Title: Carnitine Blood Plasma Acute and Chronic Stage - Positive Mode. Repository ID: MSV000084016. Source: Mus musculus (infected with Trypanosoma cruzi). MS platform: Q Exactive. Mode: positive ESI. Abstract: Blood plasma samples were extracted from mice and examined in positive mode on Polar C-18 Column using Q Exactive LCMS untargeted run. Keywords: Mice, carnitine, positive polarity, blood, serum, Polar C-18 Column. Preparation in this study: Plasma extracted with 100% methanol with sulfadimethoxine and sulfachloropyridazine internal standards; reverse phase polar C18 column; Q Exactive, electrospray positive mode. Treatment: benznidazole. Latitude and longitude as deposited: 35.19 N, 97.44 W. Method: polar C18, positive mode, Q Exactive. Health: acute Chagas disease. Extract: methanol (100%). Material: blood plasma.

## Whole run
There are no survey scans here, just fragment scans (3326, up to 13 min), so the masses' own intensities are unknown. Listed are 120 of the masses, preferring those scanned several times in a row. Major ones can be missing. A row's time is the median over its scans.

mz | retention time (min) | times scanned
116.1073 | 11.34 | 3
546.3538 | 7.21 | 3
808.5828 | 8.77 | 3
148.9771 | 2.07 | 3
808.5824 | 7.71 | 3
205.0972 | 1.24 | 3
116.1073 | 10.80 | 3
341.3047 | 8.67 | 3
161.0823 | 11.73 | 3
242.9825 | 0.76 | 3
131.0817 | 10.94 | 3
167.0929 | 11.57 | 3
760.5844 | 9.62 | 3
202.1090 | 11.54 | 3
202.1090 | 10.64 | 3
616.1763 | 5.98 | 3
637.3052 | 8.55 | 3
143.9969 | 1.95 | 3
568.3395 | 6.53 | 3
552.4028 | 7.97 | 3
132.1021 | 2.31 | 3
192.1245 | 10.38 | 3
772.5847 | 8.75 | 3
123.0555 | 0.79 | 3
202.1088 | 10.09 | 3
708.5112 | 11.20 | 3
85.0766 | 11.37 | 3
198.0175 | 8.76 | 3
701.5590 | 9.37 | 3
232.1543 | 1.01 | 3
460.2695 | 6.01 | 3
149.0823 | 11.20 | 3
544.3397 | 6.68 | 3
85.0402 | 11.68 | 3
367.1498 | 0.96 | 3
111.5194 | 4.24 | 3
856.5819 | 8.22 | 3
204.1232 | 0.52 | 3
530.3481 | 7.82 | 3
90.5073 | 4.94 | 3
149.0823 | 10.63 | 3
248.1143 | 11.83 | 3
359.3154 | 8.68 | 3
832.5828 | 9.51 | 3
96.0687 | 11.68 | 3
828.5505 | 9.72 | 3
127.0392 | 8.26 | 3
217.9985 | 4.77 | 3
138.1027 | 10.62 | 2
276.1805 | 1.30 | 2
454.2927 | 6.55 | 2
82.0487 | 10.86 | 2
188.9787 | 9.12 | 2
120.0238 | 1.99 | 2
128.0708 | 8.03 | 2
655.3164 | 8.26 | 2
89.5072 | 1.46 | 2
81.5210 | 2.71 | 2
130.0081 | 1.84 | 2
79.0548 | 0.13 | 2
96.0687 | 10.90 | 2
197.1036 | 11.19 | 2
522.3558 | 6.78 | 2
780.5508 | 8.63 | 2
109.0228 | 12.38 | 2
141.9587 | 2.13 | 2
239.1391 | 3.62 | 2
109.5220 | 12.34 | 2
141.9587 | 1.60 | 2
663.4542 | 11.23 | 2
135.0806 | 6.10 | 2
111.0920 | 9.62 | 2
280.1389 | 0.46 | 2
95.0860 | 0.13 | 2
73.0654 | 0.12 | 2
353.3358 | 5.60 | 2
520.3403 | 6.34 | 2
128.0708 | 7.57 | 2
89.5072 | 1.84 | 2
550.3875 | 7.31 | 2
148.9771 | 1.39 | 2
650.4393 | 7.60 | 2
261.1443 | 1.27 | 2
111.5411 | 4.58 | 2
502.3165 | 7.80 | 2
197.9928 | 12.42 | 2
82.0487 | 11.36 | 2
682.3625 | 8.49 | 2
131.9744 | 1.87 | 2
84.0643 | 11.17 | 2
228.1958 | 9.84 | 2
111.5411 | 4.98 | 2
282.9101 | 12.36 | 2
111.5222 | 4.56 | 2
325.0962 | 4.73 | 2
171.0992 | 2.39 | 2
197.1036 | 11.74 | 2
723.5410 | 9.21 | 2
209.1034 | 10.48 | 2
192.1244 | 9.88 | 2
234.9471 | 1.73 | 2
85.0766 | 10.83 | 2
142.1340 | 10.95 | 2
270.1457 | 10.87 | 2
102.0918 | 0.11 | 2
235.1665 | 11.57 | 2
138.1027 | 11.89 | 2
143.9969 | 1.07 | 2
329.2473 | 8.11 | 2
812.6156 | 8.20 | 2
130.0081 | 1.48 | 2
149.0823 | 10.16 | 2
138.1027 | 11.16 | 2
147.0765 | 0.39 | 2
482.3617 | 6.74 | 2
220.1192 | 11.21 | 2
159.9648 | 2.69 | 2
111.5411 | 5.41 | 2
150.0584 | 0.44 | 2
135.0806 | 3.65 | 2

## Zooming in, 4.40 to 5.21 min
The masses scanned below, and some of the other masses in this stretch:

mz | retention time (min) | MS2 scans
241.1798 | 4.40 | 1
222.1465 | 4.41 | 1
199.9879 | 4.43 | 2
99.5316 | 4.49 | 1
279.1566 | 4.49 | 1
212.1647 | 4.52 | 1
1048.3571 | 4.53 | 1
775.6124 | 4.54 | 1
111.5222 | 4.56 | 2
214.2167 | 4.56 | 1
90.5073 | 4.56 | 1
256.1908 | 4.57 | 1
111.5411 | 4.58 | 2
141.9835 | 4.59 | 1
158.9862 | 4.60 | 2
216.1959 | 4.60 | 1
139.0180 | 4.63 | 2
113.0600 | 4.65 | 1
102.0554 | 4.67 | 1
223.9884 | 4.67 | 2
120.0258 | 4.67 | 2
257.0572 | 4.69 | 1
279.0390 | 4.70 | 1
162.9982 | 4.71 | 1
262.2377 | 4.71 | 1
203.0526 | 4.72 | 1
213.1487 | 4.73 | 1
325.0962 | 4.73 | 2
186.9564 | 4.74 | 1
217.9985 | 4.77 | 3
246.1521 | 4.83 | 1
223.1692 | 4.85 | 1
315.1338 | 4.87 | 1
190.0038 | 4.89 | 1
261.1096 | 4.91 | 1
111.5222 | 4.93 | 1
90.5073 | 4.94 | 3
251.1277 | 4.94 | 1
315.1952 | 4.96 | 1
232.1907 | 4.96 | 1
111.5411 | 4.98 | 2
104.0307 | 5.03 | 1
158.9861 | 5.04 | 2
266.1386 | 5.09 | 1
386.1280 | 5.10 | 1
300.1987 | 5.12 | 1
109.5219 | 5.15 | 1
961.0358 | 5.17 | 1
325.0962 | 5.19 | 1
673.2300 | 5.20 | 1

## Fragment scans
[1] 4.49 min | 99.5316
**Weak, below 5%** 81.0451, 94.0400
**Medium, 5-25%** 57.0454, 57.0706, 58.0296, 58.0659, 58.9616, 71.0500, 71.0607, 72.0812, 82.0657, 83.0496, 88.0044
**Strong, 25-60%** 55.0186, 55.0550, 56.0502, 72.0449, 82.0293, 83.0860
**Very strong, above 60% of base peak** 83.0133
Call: No confident formula. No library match.

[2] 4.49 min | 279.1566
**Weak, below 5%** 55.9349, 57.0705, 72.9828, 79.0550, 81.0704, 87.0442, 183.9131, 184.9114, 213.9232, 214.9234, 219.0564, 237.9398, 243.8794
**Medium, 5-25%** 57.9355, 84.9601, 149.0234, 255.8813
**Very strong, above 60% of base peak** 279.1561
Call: Best ion formula, uncertain: C14H24NaO4+. Another ion of the same compound would help confirm this.

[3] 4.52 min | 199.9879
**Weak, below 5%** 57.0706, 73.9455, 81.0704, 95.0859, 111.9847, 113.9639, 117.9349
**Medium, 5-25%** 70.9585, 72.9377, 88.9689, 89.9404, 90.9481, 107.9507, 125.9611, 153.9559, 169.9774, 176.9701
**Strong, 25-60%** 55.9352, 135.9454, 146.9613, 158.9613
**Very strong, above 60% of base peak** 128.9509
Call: Likely inorganic or metal-containing ion. Estimated probability 0.80.

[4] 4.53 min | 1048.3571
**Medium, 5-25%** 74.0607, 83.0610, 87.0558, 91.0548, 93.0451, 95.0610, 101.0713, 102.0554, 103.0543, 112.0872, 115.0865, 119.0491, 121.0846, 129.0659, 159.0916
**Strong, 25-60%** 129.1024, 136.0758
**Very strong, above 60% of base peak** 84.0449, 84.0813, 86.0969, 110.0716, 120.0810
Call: Low-mass fragments fit 159.0916 C10H11N2+, 129.0659 C5H9N2O2+, 120.0810 C8H10N+, 115.0865 C5H11N2O+, 112.0872 C5H10N3+, 110.0716 C5H8N3+, 103.0543 C8H7+, 102.0554 C4H8NO2+, 101.0713 C4H9N2O+, 95.0610 C5H7N2+, 93.0451 C5H5N2+, 91.0548 C7H7+, 87.0558 C3H7N2O+, 86.0969 C5H12N+, 84.0813 C5H10N+, 84.0449 C4H6NO+, 83.0610 C4H7N2+, 74.0607 C3H8NO+. Possible markers: 120.0810 (phenylalanine immonium), 110.0716 (histidine immonium), 91.0548 (benzyl or tropylium). No confident formula. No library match.

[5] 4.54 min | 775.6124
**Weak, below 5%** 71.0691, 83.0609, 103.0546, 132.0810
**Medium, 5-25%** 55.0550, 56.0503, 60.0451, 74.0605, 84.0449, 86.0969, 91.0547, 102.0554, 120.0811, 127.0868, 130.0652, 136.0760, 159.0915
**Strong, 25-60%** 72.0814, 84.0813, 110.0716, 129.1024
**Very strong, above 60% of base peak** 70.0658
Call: Low-mass fragments fit 159.0915 C10H11N2+, 136.0760 C8H10NO+, 130.0652 C9H8N+, 127.0868 C6H11N2O+, 120.0811 C8H10N+, 110.0716 C5H8N3+, 102.0554 C4H8NO2+, 91.0547 C7H7+, 86.0969 C5H12N+, 84.0813 C5H10N+, 84.0449 C4H6NO+, 74.0605 C3H8NO+, 72.0814 C4H10N+, 70.0658 C4H8N+, 60.0451 C2H6NO+, 56.0503 C3H6N+, 55.0550 C4H7+. Possible markers: 120.0811 (phenylalanine immonium), 110.0716 (histidine immonium), 86.0969 (leucine or isoleucine immonium). No confident formula. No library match.

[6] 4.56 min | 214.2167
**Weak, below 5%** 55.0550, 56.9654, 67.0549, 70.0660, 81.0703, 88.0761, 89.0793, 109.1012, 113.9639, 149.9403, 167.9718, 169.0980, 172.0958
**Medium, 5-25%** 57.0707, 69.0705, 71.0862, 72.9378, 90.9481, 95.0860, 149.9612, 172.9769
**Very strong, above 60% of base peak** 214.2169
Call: Likely formula C13H27NO ([M+H]+, ion C13H28NO+).

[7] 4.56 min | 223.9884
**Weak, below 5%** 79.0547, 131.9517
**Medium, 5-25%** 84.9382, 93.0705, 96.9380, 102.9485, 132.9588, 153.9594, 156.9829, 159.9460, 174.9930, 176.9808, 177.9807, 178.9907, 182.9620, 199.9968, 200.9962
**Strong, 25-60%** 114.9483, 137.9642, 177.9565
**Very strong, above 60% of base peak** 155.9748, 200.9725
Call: Likely inorganic or metal-containing ion. Estimated probability 0.80.

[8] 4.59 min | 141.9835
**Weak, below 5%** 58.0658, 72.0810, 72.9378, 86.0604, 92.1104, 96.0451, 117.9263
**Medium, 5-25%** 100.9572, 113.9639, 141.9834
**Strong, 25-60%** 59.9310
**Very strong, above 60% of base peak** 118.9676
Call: Likely inorganic or metal-containing ion. This scan alone may not settle the call. Estimated probability 0.73.

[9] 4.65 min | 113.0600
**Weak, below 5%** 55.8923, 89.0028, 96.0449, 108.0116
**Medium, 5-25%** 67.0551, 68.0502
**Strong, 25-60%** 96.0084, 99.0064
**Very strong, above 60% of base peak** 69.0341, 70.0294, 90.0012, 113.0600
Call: Composition C6H9O2+; not identified further.

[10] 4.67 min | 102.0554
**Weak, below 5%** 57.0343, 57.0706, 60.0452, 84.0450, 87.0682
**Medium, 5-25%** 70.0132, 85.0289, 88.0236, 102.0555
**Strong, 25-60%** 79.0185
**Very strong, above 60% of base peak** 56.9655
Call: Best ion formula, uncertain: C4H8NO2+. Some main peaks are unassigned, so the spectrum may be mixed.

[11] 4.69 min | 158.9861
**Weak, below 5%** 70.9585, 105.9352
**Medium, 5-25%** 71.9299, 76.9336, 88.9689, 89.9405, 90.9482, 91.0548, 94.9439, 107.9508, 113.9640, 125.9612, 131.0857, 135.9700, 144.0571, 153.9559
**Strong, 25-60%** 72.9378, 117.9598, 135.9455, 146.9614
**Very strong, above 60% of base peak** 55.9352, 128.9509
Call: Likely inorganic or metal-containing ion. Estimated probability 0.80.

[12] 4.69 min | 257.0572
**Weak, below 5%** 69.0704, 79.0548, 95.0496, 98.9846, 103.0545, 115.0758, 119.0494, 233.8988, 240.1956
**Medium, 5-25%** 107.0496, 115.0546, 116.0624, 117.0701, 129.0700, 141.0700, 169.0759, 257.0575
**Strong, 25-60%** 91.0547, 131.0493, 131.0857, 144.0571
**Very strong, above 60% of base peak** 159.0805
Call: Best ion formula, uncertain: C11H14O5P+. Estimated probability 0.61.
Fragment ions: m/z 257.0575 C11H14O5P+ (precursor); m/z 159.0805 C11H11O+ loss of H3PO4; m/z 144.0571 C10H8O+•; m/z 141.0700 C11H9+; m/z 131.0857 C10H11+ loss of CH3O5P; m/z 131.0493 C9H7O+ loss of C2H7O4P; m/z 129.0700 C10H9+ loss of CH5O5P; m/z 117.0701 C9H9+ loss of C2H5O5P; m/z 116.0624 C9H8+•; m/z 115.0758 C6H11O2+ loss of C5H3O3P; m/z 115.0546 C9H7+ loss of C2H7O5P; m/z 107.0496 C7H7O+ loss of C4H7O4P; m/z 91.0547 C7H7+ loss of C4H7O5P

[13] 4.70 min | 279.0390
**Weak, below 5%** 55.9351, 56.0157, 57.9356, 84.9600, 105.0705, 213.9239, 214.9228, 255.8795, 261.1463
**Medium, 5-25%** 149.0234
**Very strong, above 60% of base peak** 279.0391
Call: Likely inorganic or metal-containing ion. This scan alone may not settle the call. Estimated probability 0.78.

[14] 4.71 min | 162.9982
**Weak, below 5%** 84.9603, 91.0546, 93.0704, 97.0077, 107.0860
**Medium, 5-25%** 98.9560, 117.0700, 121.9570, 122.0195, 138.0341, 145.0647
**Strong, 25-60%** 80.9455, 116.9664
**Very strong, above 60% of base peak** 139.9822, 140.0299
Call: Likely inorganic or metal-containing ion. This scan alone may not settle the call. Estimated probability 0.78.

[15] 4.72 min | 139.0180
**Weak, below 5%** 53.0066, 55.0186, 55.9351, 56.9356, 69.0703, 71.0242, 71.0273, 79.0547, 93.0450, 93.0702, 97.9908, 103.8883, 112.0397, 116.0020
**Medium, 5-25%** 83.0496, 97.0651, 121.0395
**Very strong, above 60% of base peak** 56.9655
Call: Reads as calcium adduct ion (CaC4H7N2O+). This scan alone may not settle the call. Estimated probability 0.90.

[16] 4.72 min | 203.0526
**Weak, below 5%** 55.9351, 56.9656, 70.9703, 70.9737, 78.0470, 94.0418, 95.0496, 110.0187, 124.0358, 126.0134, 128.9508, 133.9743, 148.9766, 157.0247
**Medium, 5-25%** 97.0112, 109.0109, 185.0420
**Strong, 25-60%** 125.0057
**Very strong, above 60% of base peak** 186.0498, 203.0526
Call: [M+H]+ of C12H10OS; best candidate, uncertain: Diphenylsulfoxide, [O-][S+](c1ccccc1)c1ccccc1. Estimated probability 0.66. Likely class: Benzene and substituted derivatives.
Chance of each structure for C12H10OS [M+H]+: Diphenylsulfoxide, [O-][S+](c1ccccc1)c1ccccc1 66%; not listed 34%
Fragment ions: m/z 203.0526 C12H11OS+ (precursor); m/z 186.0498 C12H10S+•; m/z 185.0420 C12H9S+ loss of H2O; m/z 125.0057 C6H5OS+ loss of C6H6; m/z 109.0109 C6H5S+ loss of C6H6O; m/z 97.0112 C5H5S+ loss of C7H6O

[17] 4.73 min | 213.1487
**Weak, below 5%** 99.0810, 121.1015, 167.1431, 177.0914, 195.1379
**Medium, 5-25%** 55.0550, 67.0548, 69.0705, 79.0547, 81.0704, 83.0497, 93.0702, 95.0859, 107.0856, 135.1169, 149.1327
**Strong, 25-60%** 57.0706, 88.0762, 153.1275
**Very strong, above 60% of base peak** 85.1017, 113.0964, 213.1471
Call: Neutral losses: C2H4O2 to 153.1275, CH2O2 + H2O to 149.1327. Low-mass fragments fit 149.1327 C11H17+, 135.1169 C10H15+, 113.0964 C7H13O+, 107.0856 C8H11+, 95.0859 C7H11+, 93.0702 C7H9+, 85.1017 C6H13+, 83.0497 C5H7O+, 81.0704 C6H9+, 79.0547 C6H7+, 69.0705 C5H9+, 67.0548 C5H7+, 57.0706 C4H9+, 55.0550 C4H7+. No confident formula. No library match.

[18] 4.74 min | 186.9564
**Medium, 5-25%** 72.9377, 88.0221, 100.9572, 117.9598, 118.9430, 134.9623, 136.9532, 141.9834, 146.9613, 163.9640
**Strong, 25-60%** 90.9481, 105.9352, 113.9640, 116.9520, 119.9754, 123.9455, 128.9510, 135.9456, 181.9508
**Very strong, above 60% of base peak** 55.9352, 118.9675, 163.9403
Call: Likely inorganic or metal-containing ion. Estimated probability 0.80.

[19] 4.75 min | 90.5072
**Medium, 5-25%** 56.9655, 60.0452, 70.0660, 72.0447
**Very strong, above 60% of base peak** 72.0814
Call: No confident formula. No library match.

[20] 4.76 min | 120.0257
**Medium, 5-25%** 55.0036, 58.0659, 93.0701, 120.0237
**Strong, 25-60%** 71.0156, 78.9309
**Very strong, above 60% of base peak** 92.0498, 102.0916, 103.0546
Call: No confident formula. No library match.

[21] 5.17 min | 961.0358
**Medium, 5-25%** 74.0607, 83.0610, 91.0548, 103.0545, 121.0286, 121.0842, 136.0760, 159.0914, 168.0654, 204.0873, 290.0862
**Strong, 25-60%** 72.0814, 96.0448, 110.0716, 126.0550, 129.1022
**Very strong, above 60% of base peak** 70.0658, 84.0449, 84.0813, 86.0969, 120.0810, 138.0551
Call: Low-mass fragments fit 159.0914 C10H11N2+, 136.0760 C8H10NO+, 120.0810 C8H10N+, 110.0716 C5H8N3+, 103.0545 C8H7+, 96.0448 C5H6NO+, 91.0548 C7H7+, 86.0969 C5H12N+, 84.0813 C5H10N+, 84.0449 C4H6NO+, 83.0610 C4H7N2+, 74.0607 C3H8NO+, 72.0814 C4H10N+, 70.0658 C4H8N+. Possible markers: 120.0810 (phenylalanine immonium), 110.0716 (histidine immonium), 86.0969 (leucine or isoleucine immonium). No confident formula. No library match.

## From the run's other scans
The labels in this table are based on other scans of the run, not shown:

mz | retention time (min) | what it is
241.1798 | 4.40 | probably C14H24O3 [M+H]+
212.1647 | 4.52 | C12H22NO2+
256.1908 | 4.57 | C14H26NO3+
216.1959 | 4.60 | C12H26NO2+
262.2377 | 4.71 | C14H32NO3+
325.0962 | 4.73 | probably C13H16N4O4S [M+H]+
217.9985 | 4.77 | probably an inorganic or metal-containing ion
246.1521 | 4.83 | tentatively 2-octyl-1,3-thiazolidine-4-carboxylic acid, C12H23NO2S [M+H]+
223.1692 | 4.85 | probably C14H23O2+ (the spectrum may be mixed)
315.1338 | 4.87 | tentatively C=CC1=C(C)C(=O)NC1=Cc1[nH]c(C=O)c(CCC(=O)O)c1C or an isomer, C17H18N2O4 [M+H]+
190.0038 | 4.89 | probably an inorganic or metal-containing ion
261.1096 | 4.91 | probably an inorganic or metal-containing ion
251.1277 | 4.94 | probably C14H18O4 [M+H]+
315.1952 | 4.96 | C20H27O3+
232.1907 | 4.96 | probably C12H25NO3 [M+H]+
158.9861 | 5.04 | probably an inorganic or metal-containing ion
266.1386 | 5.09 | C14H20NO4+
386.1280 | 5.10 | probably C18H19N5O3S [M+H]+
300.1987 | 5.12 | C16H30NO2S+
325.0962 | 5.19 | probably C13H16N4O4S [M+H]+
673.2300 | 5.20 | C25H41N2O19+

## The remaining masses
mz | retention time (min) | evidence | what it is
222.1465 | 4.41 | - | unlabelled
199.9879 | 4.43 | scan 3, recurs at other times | probably an inorganic or metal-containing ion (perhaps background, or a peak's tail)
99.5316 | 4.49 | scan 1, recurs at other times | unlabelled (perhaps background, or a peak's tail)
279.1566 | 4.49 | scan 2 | tentatively C14H24NaO4+
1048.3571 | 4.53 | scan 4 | unlabelled
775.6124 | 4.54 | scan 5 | unlabelled
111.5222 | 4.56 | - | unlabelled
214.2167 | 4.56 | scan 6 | probably C13H27NO [M+H]+
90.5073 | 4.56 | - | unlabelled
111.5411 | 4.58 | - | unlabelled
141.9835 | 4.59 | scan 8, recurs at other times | probably an inorganic or metal-containing ion (perhaps background, or a peak's tail)
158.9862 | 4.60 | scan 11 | probably an inorganic or metal-containing ion
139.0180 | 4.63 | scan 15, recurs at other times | probably a calcium adduct ion (perhaps background, or a peak's tail)
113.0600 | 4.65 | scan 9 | probably C6H9O2+
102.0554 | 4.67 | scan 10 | tentatively C4H8NO2+ (the spectrum may be mixed)
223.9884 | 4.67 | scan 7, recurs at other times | probably an inorganic or metal-containing ion (perhaps background, or a peak's tail)
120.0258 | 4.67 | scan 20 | unlabelled
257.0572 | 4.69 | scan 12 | tentatively C11H14O5P+
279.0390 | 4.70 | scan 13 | probably an inorganic or metal-containing ion
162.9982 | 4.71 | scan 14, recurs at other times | probably an inorganic or metal-containing ion (perhaps background, or a peak's tail)
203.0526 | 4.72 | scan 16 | tentatively Diphenylsulfoxide, C12H10OS [M+H]+, usually a lab contaminant
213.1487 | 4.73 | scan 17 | unlabelled
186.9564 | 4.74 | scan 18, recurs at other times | probably an inorganic or metal-containing ion (perhaps background, or a peak's tail)
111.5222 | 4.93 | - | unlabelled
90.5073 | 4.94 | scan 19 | unlabelled
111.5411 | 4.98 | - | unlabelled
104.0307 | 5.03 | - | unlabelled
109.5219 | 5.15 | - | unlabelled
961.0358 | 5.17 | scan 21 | unlabelled